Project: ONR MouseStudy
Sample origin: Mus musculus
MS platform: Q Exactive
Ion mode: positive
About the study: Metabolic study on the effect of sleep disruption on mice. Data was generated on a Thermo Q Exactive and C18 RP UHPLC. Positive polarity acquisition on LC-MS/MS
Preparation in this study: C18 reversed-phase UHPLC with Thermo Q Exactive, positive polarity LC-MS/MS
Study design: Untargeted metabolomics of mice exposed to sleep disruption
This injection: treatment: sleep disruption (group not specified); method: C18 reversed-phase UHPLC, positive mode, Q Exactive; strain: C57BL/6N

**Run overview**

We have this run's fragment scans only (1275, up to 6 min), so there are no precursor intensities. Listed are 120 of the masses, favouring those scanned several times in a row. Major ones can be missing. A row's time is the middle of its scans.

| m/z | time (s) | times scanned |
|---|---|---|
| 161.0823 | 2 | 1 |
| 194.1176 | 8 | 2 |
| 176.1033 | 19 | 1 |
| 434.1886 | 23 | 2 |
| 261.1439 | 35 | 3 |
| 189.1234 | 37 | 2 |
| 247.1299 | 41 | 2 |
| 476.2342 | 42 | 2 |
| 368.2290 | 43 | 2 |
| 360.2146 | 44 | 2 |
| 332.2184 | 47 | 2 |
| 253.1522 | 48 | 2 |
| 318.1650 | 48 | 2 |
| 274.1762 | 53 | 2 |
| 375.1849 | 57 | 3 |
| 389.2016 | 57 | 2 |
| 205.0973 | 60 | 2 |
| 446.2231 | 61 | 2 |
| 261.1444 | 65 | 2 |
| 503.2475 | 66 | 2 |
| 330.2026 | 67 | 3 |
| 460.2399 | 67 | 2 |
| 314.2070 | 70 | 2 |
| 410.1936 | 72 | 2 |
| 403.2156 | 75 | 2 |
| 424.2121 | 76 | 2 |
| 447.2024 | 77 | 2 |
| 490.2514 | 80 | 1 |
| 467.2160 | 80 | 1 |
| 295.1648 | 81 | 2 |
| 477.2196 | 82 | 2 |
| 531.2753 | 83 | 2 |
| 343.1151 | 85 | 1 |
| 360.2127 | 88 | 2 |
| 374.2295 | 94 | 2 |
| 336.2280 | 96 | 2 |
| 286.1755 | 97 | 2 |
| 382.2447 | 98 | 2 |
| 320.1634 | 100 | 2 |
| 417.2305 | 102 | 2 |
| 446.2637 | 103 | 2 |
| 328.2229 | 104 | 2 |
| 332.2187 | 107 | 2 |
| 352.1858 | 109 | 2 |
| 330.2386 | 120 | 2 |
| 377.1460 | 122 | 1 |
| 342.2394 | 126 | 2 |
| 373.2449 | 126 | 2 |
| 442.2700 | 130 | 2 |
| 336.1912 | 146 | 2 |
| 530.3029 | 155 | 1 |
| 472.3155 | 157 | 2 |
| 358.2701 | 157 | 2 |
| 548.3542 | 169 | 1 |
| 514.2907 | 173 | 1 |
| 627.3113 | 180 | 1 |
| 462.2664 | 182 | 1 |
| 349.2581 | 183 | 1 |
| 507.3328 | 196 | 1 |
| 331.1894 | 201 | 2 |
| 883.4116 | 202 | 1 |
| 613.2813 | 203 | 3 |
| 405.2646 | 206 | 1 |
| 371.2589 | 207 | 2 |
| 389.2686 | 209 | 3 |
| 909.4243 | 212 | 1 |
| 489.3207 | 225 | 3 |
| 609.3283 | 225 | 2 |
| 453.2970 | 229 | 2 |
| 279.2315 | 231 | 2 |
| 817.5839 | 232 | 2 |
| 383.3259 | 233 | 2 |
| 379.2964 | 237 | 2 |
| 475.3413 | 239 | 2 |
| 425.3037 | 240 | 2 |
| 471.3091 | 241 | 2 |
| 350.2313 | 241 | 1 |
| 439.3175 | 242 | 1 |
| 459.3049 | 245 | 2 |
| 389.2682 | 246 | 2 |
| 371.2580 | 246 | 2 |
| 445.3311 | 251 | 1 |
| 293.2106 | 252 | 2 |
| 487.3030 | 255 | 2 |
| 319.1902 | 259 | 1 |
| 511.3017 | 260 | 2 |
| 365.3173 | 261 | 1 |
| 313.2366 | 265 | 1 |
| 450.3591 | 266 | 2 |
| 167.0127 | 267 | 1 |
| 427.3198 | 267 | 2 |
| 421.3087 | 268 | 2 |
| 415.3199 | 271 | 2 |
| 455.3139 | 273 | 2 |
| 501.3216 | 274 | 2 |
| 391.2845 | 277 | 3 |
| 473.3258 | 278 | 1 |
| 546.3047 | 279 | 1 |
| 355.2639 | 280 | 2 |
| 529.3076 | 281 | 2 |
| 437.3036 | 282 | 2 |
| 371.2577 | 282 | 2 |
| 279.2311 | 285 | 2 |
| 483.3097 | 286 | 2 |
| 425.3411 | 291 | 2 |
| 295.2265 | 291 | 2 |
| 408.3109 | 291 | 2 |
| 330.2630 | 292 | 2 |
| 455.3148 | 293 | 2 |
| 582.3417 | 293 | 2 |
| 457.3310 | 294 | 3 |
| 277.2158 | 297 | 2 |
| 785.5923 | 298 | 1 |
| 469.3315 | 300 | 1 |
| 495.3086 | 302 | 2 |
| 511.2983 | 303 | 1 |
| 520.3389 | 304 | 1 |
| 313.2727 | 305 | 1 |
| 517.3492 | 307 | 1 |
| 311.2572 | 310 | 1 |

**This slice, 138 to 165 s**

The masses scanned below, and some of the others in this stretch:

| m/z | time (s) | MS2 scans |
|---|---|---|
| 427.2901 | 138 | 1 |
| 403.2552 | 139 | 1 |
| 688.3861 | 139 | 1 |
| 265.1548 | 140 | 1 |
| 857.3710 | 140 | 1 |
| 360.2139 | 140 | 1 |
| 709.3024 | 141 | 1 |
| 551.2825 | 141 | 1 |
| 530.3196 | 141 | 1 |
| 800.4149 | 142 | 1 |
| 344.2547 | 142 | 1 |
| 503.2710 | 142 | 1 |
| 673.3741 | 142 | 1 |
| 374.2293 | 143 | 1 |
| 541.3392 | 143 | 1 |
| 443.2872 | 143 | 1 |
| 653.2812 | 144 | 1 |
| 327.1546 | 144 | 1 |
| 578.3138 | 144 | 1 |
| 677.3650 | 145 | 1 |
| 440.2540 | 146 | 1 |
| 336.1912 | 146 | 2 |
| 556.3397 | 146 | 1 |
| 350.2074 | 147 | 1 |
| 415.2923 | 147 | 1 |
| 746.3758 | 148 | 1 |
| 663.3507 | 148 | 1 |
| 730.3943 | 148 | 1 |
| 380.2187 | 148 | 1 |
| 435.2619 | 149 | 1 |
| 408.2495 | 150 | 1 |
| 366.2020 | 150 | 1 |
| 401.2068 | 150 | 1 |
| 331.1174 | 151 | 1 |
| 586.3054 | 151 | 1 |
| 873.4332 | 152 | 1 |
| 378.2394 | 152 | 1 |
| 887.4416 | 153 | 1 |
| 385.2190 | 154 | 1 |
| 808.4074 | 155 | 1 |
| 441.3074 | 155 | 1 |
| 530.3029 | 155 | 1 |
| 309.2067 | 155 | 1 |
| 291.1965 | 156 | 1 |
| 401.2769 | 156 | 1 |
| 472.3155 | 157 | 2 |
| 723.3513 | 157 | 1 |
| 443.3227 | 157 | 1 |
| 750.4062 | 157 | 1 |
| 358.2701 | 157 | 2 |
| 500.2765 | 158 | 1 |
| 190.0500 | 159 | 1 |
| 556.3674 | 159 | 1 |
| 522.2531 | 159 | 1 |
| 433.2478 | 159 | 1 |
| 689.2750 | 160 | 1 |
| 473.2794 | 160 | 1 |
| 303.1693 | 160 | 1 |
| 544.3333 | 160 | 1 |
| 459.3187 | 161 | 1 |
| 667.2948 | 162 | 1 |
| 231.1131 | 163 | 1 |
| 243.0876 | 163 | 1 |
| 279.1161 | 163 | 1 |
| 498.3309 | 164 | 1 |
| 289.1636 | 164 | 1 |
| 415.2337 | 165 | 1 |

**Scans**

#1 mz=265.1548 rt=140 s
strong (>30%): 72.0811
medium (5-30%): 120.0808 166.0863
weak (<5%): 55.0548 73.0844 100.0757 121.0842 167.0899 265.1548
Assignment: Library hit: Valylphenylalanine; C14H20N2O3; [M+H]+; CC(C)C(N)C(=O)NC(Cc1ccccc1)C(=O)O. Belongs to Carboxylic acids and derivatives.
Annotated peaks: 55.0548 = C4H7+; 72.0811 = C4H10N+ valine immonium; 100.0757 = C5H10NO+ (*C(=O)C(N)C(C)C); 166.0863 = C9H12NO2+ (*NC(Cc1ccccc1)C(=O)O); 265.1548 = precursor

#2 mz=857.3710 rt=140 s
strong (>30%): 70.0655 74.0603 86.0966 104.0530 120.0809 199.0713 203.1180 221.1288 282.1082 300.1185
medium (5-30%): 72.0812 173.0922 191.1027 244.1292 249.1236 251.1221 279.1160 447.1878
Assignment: By mass alone: 86.0966 C5H12N+, 74.0603 C3H8NO+, 72.0812 C4H10N+, 70.0655 C4H8N+. Commonly read as 86.0966 (leucine or isoleucine immonium), 70.0655 (proline immonium), though other structures fit.

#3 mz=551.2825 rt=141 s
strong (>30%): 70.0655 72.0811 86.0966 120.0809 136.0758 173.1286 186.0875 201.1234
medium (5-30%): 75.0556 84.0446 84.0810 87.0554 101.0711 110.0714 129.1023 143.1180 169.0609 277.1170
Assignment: Comes out with scan 1, and the two masses fit one molecule, C14H20N2O3, as [M+H]+ there and [2M+Na]+ here. Without that clue: Best ion formula, uncertain: C25H39N6O8+. (p = 0.69).
Annotated peaks: 70.0655 = C4H8N+; 72.0811 = C4H10N+; 75.0556 = C2H7N2O+; 84.0446 = C4H6NO+; 84.0810 = C5H10N+; 86.0966 = C5H12N+; 87.0554 = C3H7N2O+; 101.0711 = C4H9N2O+; 110.0714 = C5H8N3+; 136.0758 = C8H10NO+; 143.1180 = C7H15N2O+; 169.0609 = C7H9N2O3+; 173.1286 = C8H17N2O2+; 186.0875 = C7H12N3O3+; 201.1234 = C9H17N2O3+

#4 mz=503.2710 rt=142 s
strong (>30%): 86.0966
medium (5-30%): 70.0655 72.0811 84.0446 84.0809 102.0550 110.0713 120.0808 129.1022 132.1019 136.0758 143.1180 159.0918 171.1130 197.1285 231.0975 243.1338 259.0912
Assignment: Best ion formula, uncertain: C22H39N4O9+. (p = 0.74).
Annotated peaks: 70.0655 = C4H8N+; 72.0811 = C4H10N+; 84.0446 = C4H6NO+; 84.0809 = C5H10N+; 86.0966 = C5H12N+; 102.0550 = C4H8NO2+; 110.0713 = C5H8N3+; 132.1019 = C6H14NO2+; 136.0758 = C8H10NO+; 143.1180 = C7H15N2O+; 159.0918 = C10H11N2+; 171.1130 = C8H15N2O2+; 197.1285 = C10H17N2O2+; 231.0975 = C9H15N2O5+; 243.1338 = C11H19N2O4+; 259.0912 = C10H15N2O6+

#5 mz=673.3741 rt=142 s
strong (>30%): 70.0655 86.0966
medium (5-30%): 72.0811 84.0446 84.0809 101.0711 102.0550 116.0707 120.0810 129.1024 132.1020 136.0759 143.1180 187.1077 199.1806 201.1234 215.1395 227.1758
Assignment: By mass alone: 136.0759 C8H10NO+, 116.0707 C5H10NO2+, 102.0550 C4H8NO2+, 101.0711 C4H9N2O+, 86.0966 C5H12N+, 84.0809 C5H10N+, 84.0446 C4H6NO+, 72.0811 C4H10N+, 70.0655 C4H8N+. Commonly read as 86.0966 (leucine or isoleucine immonium), 70.0655 (proline immonium), though other structures fit.

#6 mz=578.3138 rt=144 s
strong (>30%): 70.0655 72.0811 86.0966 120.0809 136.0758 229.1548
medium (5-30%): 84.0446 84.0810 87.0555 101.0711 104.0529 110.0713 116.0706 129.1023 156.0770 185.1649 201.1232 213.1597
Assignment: By mass alone: 116.0706 C5H10NO2+, 101.0711 C4H9N2O+, 87.0555 C3H7N2O+, 86.0966 C5H12N+, 84.0810 C5H10N+, 84.0446 C4H6NO+, 72.0811 C4H10N+, 70.0655 C4H8N+. Commonly read as 86.0966 (leucine or isoleucine immonium), 70.0655 (proline immonium), though other structures fit.

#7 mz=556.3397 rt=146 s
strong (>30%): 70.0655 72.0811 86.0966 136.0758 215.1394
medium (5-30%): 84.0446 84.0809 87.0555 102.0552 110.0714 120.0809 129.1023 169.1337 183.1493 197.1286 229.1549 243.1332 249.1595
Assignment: By mass alone: 102.0552 C4H8NO2+, 87.0555 C3H7N2O+, 86.0966 C5H12N+, 84.0809 C5H10N+, 84.0446 C4H6NO+, 72.0811 C4H10N+, 70.0655 C4H8N+. Commonly read as 86.0966 (leucine or isoleucine immonium), 70.0655 (proline immonium), though other structures fit.

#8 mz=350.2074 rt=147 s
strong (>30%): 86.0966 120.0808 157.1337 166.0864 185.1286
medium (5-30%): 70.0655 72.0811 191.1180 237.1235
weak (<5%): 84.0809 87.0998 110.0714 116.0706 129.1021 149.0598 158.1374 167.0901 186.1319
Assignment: [M+H]+ of C18H27N3O4; probably Ile-Ala-Phe, CCC(C)C(N)C(=O)NC(C)C(=O)NC(Cc1ccccc1)C(=O)O or a near isomer. (p = 0.71). Likely class: Polypeptides.
Annotated peaks: 70.0655 = C4H8N+; 72.0811 = C4H10N+; 84.0809 = C5H10N+; 86.0966 = C5H12N+; 157.1337 = C8H17N2O+ (loss of C10H11NO3); 166.0864 = C9H12NO2+ (loss of C9H16N2O2); 185.1286 = C9H17N2O2+ (loss of C9H11NO2); 191.1180 = C11H15N2O+ (loss of C7H13NO3); 237.1235 = C12H17N2O3+ (loss of C6H11NO)

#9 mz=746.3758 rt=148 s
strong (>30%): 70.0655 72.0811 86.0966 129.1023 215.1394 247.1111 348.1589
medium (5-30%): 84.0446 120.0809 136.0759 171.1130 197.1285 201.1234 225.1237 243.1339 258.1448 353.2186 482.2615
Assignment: Best ion formula, uncertain: C32H56N7O11S+. (p = 0.52).
Annotated peaks: 70.0655 = C4H8N+; 72.0811 = C4H10N+; 84.0446 = C4H6NO+; 86.0966 = C5H12N+; 136.0759 = C8H10NO+; 171.1130 = C8H15N2O2+; 197.1285 = C10H17N2O2+; 201.1234 = C9H17N2O3+; 215.1394 = C10H19N2O3+; 225.1237 = C11H17N2O3+

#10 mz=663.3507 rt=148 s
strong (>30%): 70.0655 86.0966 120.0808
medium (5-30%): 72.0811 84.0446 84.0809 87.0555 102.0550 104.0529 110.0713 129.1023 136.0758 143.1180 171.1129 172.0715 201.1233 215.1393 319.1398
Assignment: By mass alone: 102.0550 C4H8NO2+, 87.0555 C3H7N2O+, 86.0966 C5H12N+, 84.0809 C5H10N+, 84.0446 C4H6NO+, 72.0811 C4H10N+, 70.0655 C4H8N+. Commonly read as 86.0966 (leucine or isoleucine immonium), 70.0655 (proline immonium), though other structures fit.

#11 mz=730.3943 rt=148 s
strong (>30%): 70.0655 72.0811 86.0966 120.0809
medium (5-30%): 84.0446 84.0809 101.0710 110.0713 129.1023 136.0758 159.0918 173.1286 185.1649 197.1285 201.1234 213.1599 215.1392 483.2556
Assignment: By mass alone: 159.0918 C10H11N2+, 101.0710 C4H9N2O+, 86.0966 C5H12N+, 84.0809 C5H10N+, 84.0446 C4H6NO+, 72.0811 C4H10N+, 70.0655 C4H8N+. Commonly read as 159.0918 (tryptophan immonium), 70.0655 (proline immonium), though other structures fit.

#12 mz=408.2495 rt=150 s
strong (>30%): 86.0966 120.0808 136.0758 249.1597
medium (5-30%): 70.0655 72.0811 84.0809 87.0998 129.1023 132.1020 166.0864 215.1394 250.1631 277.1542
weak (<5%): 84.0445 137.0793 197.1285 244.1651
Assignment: [M+H]+ of C21H33N3O5; a weak lead is Tyr-Leu-Ile, CCC(C)C(NC(=O)C(CC(C)C)NC(=O)C(N)Cc1ccc(O)cc1)C(=O)O or something close to it. (p = 0.52).
Annotated peaks: 70.0655 = C4H8N+; 72.0811 = C4H10N+; 84.0809 = C5H10N+; 86.0966 = C5H12N+; 132.1020 = C6H14NO2+; 136.0758 = C8H10NO+; 166.0864 = C9H12NO2+; 197.1285 = C10H17N2O2+; 215.1394 = C10H19N2O3+ (loss of C11H15NO2); 249.1597 = C14H21N2O2+ (loss of C7H13NO3); 277.1542 = C15H21N2O3+ (loss of C6H13NO2)

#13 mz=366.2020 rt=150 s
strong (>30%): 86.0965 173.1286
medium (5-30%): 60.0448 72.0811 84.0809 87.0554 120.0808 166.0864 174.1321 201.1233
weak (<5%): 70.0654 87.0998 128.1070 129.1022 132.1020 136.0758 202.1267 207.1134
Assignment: [M+H]+ of C18H27N3O5; a weak lead is Ser-Leu-Phe, CC(C)CC(NC(=O)C(N)CO)C(=O)NC(Cc1ccccc1)C(=O)O or something close to it. (p = 0.53). Likely class: Polypeptides.
Chance of each structure for C18H27N3O5 [M+H]+: Ser-Leu-Phe, CC(C)CC(NC(=O)C(N)CO)C(=O)NC(Cc1ccccc1)C(=O)O: 26%; Ser-Ile-Phe, CCC(C)C(NC(=O)C(N)CO)C(=O)NC(Cc1ccccc1)C(=O)O: 7%; other: 67%
Annotated peaks: 60.0448 = C2H6NO+; 70.0654 = C4H8N+; 72.0811 = C4H10N+; 84.0809 = C5H10N+; 86.0965 = C5H12N+; 87.0554 = C3H7N2O+; 166.0864 = C9H12NO2+; 173.1286 = C8H17N2O2+ (loss of C10H11NO3); 201.1233 = C9H17N2O3+ (loss of C9H11NO2)

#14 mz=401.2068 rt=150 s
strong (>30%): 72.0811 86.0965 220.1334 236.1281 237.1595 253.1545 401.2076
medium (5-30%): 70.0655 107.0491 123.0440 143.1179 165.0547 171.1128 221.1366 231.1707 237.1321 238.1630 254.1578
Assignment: Likely formula C22H28N2O5 ([M+H]+, ion C22H29N2O5+). (p = 0.89).
Chance of each structure for C22H28N2O5 [M+H]+: O=C(CCc1ccc(O)cc1)NCCCCNC(=O)CCc1ccc(O)c(O)c1 (in silico): 22%; other: 78%
Annotated peaks: 70.0655 = C4H8N+; 72.0811 = C4H10N+; 86.0965 = C5H12N+; 107.0491 = C7H7O+; 123.0440 = C7H7O2+; 143.1179 = C7H15N2O+; 165.0547 = C9H9O3+; 171.1128 = C8H15N2O2+; 220.1334 = C13H18NO2+ (loss of C9H11NO3); 231.1707 = C11H23N2O3+ (loss of C11H6O2); 236.1281 = C13H18NO3+ (loss of C9H11NO2); 237.1595 = C13H21N2O2+ (loss of C9H8O3); 253.1545 = C13H21N2O3+ (loss of C9H8O2); 401.2076 = precursor

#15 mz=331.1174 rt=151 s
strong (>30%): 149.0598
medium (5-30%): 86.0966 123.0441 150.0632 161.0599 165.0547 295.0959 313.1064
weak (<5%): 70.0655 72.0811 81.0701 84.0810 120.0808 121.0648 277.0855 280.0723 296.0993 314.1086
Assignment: Mass differences fit H2O to 313.1064, 2 H2O to 295.0959. By mass alone: 86.0966 C5H12N+.

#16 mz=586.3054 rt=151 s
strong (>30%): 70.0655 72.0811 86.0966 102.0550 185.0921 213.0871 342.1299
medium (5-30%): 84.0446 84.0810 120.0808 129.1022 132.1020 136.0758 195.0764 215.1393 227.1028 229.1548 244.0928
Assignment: [M+H]+ of C26H43N5O10; a weak lead is CCC(C)C(NC(=O)C(CC(=O)O)NC(=O)C(NC(=O)C1CCCN1C(=O)C(N)CCC(=O)O)C(C)CC)C(=O)O or something close to it. (p = 0.52). Likely class: Polypeptides.
Annotated peaks: 70.0655 = C4H8N+; 72.0811 = C4H10N+; 84.0446 = C4H6NO+; 84.0810 = C5H10N+; 86.0966 = C5H12N+; 102.0550 = C4H8NO2+; 132.1020 = C6H14NO2+; 136.0758 = C8H10NO+; 185.0921 = C8H13N2O3+; 195.0764 = C9H11N2O3+; 213.0871 = C9H13N2O4+; 215.1393 = C10H19N2O3+; 227.1028 = C10H15N2O4+; 229.1548 = C11H21N2O3+; 244.0928 = C9H14N3O5+; 342.1299 = C14H20N3O7+

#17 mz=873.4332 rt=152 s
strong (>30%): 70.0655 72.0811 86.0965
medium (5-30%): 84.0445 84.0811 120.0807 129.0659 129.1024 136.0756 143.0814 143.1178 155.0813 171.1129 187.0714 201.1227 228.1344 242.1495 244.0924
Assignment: Best ion formula, uncertain: C36H61N10O15+. (p = 0.52).
Annotated peaks: 70.0655 = C4H8N+; 72.0811 = C4H10N+; 84.0445 = C4H6NO+; 84.0811 = C5H10N+; 86.0965 = C5H12N+; 129.0659 = C5H9N2O2+; 136.0756 = C8H10NO+; 143.0814 = C6H11N2O2+; 143.1178 = C7H15N2O+; 155.0813 = C7H11N2O2+; 171.1129 = C8H15N2O2+; 187.0714 = C7H11N2O4+; 201.1227 = C9H17N2O3+; 228.1344 = C10H18N3O3+; 242.1495 = C11H20N3O3+; 244.0924 = C9H14N3O5+

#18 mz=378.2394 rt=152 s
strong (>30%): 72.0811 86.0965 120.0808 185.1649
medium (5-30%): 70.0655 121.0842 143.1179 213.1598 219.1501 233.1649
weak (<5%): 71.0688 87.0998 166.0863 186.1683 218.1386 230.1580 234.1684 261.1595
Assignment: Likely formula C20H31N3O4 ([M+H]+, ion C20H32N3O4+). (p = 0.97). Likely class: Polypeptides.
Chance of each structure for C20H31N3O4 [M+H]+: Val-Leu-Phe, CC(C)CC(NC(=O)C(N)C(C)C)C(=O)NC(Cc1ccccc1)C(=O)O: 19%; Val-Ile-Phe, CCC(C)C(NC(=O)C(N)C(C)C)C(=O)NC(Cc1ccccc1)C(=O)O: 8%; other: 73%
Annotated peaks: 70.0655 = C4H8N+; 72.0811 = C4H10N+; 86.0965 = C5H12N+; 143.1179 = C7H15N2O+; 166.0863 = C9H12NO2+; 185.1649 = C10H21N2O+ (loss of C10H11NO3); 213.1598 = C11H21N2O2+ (loss of C9H11NO2); 218.1386 = C10H20NO4+ (loss of C10H12N2); 219.1501 = C13H19N2O+ (loss of C7H13NO3); 233.1649 = C14H21N2O+ (loss of C6H11NO3); 261.1595 = C15H21N2O2+ (loss of C5H11NO2)

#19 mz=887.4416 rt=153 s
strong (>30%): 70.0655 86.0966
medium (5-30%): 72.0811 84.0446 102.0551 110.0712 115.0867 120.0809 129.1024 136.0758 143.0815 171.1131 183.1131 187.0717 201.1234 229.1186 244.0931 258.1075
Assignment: By mass alone: 143.0815 C6H11N2O2+, 115.0867 C5H11N2O+, 102.0551 C4H8NO2+, 86.0966 C5H12N+, 84.0446 C4H6NO+, 72.0811 C4H10N+, 70.0655 C4H8N+. Commonly read as 86.0966 (leucine or isoleucine immonium), 70.0655 (proline immonium), though other structures fit.

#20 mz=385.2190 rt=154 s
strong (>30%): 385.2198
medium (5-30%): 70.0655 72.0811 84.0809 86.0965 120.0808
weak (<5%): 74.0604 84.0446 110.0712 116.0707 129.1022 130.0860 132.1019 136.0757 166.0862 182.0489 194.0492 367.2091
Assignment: By mass alone: 116.0707 C5H10NO2+, 86.0965 C5H12N+, 84.0809 C5H10N+, 84.0446 C4H6NO+, 72.0811 C4H10N+, 70.0655 C4H8N+. Commonly read as 86.0965 (leucine or isoleucine immonium), 84.0809 (lysine or pipecolate immonium), 70.0655 (proline immonium), though other structures fit.

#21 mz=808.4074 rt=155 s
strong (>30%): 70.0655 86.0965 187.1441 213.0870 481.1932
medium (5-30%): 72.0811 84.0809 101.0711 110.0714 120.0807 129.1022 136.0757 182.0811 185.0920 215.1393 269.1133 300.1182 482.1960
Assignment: Likely formula C37H57N7O13 ([M+H]+, ion C37H58N7O13+). (p = 0.73).
Annotated peaks: 70.0655 = C4H8N+; 72.0811 = C4H10N+; 84.0809 = C5H10N+; 86.0965 = C5H12N+; 101.0711 = C4H9N2O+; 110.0714 = C5H8N3+; 136.0757 = C8H10NO+; 182.0811 = C9H12NO3+; 185.0920 = C8H13N2O3+; 187.1441 = C9H19N2O2+; 213.0870 = C9H13N2O4+; 215.1393 = C10H19N2O3+; 300.1182 = C12H18N3O6+

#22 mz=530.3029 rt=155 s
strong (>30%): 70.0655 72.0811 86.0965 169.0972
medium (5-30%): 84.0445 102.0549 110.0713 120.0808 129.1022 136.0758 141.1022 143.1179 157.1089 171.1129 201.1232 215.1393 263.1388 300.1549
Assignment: By mass alone: 102.0549 C4H8NO2+, 86.0965 C5H12N+, 84.0445 C4H6NO+, 72.0811 C4H10N+, 70.0655 C4H8N+. Commonly read as 86.0965 (leucine or isoleucine immonium), 70.0655 (proline immonium), though other structures fit.

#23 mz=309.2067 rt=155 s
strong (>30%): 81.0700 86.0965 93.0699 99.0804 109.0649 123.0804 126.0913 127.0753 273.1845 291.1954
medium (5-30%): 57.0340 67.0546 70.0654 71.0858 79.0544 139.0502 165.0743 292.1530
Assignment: Mass differences fit H2O to 291.1954. By mass alone: 93.0699 C7H9+, 86.0965 C5H12N+, 81.0700 C6H9+, 79.0544 C6H7+, 71.0858 C5H11+, 70.0654 C4H8N+, 67.0546 C5H7+, 57.0340 C3H5O+. Commonly read as 86.0965 (leucine or isoleucine immonium), 70.0654 (proline immonium), though other structures fit.

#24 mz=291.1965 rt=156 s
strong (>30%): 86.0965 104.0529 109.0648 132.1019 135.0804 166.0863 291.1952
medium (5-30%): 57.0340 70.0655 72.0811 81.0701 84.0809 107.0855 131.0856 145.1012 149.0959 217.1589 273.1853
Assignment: Mass differences fit H2O to 273.1853. By mass alone: 145.1012 C11H13+, 131.0856 C10H11+, 107.0855 C8H11+, 86.0965 C5H12N+, 84.0809 C5H10N+, 81.0701 C6H9+, 72.0811 C4H10N+, 70.0655 C4H8N+, 57.0340 C3H5O+. Commonly read as 86.0965 (leucine or isoleucine immonium), 70.0655 (proline immonium), though other structures fit.

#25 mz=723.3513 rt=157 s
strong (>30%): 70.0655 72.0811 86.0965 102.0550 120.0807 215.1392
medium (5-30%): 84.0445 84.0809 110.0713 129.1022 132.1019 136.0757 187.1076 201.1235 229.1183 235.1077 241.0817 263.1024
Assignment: Best ion formula, uncertain: C33H51N6O12+. (p = 0.68).
Annotated peaks: 70.0655 = C4H8N+; 72.0811 = C4H10N+; 84.0445 = C4H6NO+; 84.0809 = C5H10N+; 86.0965 = C5H12N+; 102.0550 = C4H8NO2+; 110.0713 = C5H8N3+; 132.1019 = C6H14NO2+; 136.0757 = C8H10NO+; 187.1076 = C8H15N2O3+; 201.1235 = C9H17N2O3+; 215.1392 = C10H19N2O3+; 235.1077 = C12H15N2O3+; 241.0817 = C10H13N2O5+; 263.1024 = C13H15N2O4+

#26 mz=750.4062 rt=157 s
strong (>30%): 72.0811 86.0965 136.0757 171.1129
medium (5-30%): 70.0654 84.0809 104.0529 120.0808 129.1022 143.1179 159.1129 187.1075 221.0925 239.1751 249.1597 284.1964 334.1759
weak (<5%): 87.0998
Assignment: Best ion formula, uncertain: C32H64NO18+. A better scan would help confirm this. (p = 0.72)

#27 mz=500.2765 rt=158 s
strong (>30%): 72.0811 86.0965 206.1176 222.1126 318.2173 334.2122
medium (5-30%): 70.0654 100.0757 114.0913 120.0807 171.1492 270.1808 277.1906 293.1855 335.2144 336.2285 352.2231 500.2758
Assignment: Likely formula C27H37N3O6 ([M+H]+, ion C27H38N3O6+). (p = 0.79). Likely class: Phenols.
Chance of each structure for C27H37N3O6 [M+H]+: CC(=O)NCCCCN(CCCNC(=O)CCc1ccc(O)cc1)C(=O)CCc1ccc(O)c(O)c1 (in silico): 11%; CC(=O)NCCCCN(CCCNC(=O)CCc1ccc(O)c(O)c1)C(=O)CCc1ccc(O)cc1 (in silico): 3%; other: 86%
Annotated peaks: 70.0654 = C4H8N+; 72.0811 = C4H10N+; 86.0965 = C5H12N+; 100.0757 = C5H10NO+; 114.0913 = C6H12NO+; 171.1492 = C9H19N2O+; 206.1176 = C12H16NO2+; 222.1126 = C12H16NO3+; 270.1808 = C13H24N3O3+; 277.1906 = C16H25N2O2+; 293.1855 = C16H25N2O3+; 318.2173 = C18H28N3O2+ (loss of C9H10O4); 334.2122 = C18H28N3O3+ (loss of C9H10O3); 336.2285 = C18H30N3O3+ (loss of C9H8O3); 352.2231 = C18H30N3O4+ (loss of C9H8O2); 500.2758 = precursor

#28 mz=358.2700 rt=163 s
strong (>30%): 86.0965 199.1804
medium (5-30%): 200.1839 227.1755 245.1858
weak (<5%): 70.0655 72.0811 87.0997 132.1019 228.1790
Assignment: Likely formula C18H35N3O4 ([M+H]+, ion C18H36N3O4+). (p = 0.99).
Chance of each structure for C18H35N3O4 [M+H]+: Leu-leu-leu, CC(C)CC(N)C(=O)NC(CC(C)C)C(=O)NC(CC(C)C)C(=O)O: 15%; Ile-Ile-Ile, CCC(C)C(N)C(=O)NC(C(=O)NC(C(=O)O)C(C)CC)C(C)CC: 4%; other: 81%
Annotated peaks: 86.0965 = C5H12N+; 199.1804 = C11H23N2O+ (loss of C7H13NO3); 227.1755 = C12H23N2O2+ (loss of C6H13NO2); 245.1858 = C12H25N2O3+ (loss of C6H11NO)

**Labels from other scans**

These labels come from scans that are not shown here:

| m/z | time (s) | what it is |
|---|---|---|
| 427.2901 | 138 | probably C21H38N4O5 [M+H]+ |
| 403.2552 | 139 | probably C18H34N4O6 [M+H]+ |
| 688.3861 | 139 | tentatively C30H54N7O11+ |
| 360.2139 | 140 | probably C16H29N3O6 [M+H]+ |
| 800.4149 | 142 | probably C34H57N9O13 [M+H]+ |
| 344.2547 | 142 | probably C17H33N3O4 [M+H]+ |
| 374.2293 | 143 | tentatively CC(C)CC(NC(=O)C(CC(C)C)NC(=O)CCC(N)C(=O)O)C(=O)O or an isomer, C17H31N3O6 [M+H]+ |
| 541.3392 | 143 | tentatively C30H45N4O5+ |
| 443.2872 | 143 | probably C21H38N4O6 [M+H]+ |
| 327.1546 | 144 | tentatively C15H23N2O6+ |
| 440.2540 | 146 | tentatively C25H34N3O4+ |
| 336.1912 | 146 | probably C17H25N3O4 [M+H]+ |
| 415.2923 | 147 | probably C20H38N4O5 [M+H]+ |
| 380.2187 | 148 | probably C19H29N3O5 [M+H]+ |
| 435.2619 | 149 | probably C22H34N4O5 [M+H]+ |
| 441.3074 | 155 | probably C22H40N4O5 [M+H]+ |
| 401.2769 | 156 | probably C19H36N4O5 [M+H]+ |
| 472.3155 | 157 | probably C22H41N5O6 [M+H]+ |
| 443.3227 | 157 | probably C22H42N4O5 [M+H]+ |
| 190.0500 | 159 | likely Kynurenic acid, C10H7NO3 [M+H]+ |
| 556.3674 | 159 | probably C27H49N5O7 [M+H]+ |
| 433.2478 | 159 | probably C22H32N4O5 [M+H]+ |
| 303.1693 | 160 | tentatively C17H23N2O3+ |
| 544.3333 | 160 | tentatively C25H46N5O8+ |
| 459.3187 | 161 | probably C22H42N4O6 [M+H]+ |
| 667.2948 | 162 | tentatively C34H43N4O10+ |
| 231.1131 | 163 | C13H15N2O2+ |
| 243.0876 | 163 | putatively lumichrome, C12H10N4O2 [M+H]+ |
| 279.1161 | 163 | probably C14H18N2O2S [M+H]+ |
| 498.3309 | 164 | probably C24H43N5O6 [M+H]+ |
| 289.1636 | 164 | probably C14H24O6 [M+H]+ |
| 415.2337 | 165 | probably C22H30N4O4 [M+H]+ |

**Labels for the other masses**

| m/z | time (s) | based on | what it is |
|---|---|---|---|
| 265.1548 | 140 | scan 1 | putatively Valylphenylalanine, C14H20N2O3 [M+H]+ |
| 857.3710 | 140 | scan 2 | no label |
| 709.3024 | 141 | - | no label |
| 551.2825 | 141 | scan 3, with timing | tentatively C25H39N6O8+, though it may just be [2M+Na]+ of the molecule that gives 265.1548 (putatively Valylphenylalanine) |
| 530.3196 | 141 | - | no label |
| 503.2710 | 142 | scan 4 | tentatively C22H39N4O9+ |
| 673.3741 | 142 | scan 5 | no label |
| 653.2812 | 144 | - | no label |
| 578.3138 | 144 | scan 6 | no label |
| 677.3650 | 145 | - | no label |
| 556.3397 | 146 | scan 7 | no label |
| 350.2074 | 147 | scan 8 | likely Ile-Ala-Phe or an isomer, C18H27N3O4 [M+H]+ |
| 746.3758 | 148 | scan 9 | tentatively C32H56N7O11S+ |
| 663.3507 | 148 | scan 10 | no label |
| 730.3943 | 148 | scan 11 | no label |
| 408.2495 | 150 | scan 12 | tentatively Tyr-Leu-Ile or an isomer, C21H33N3O5 [M+H]+ |
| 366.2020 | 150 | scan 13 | tentatively Ser-Leu-Phe or an isomer, C18H27N3O5 [M+H]+ |
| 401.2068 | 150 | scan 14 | probably C22H28N2O5 [M+H]+ |
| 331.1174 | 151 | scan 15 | no label |
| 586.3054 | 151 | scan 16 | tentatively CCC(C)C(NC(=O)C(CC(=O)O)NC(=O)C(NC(=O)C1CCCN1C(=O)C(N)CCC(=O)O)C(C)CC)C(=O)O or an isomer, C26H43N5O10 [M+H]+ |
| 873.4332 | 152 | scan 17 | tentatively C36H61N10O15+ |
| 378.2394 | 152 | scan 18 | probably C20H31N3O4 [M+H]+ |
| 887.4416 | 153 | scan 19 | no label |
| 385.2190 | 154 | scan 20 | no label |
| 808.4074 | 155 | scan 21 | probably C37H57N7O13 [M+H]+ |
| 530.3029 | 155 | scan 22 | no label |
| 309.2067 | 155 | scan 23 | no label |
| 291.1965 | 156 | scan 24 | no label |
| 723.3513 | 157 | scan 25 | tentatively C33H51N6O12+ |
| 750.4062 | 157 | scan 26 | tentatively C32H64NO18+ |
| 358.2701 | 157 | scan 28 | probably C18H35N3O4 [M+H]+ |
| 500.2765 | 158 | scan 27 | probably C27H37N3O6 [M+H]+ |
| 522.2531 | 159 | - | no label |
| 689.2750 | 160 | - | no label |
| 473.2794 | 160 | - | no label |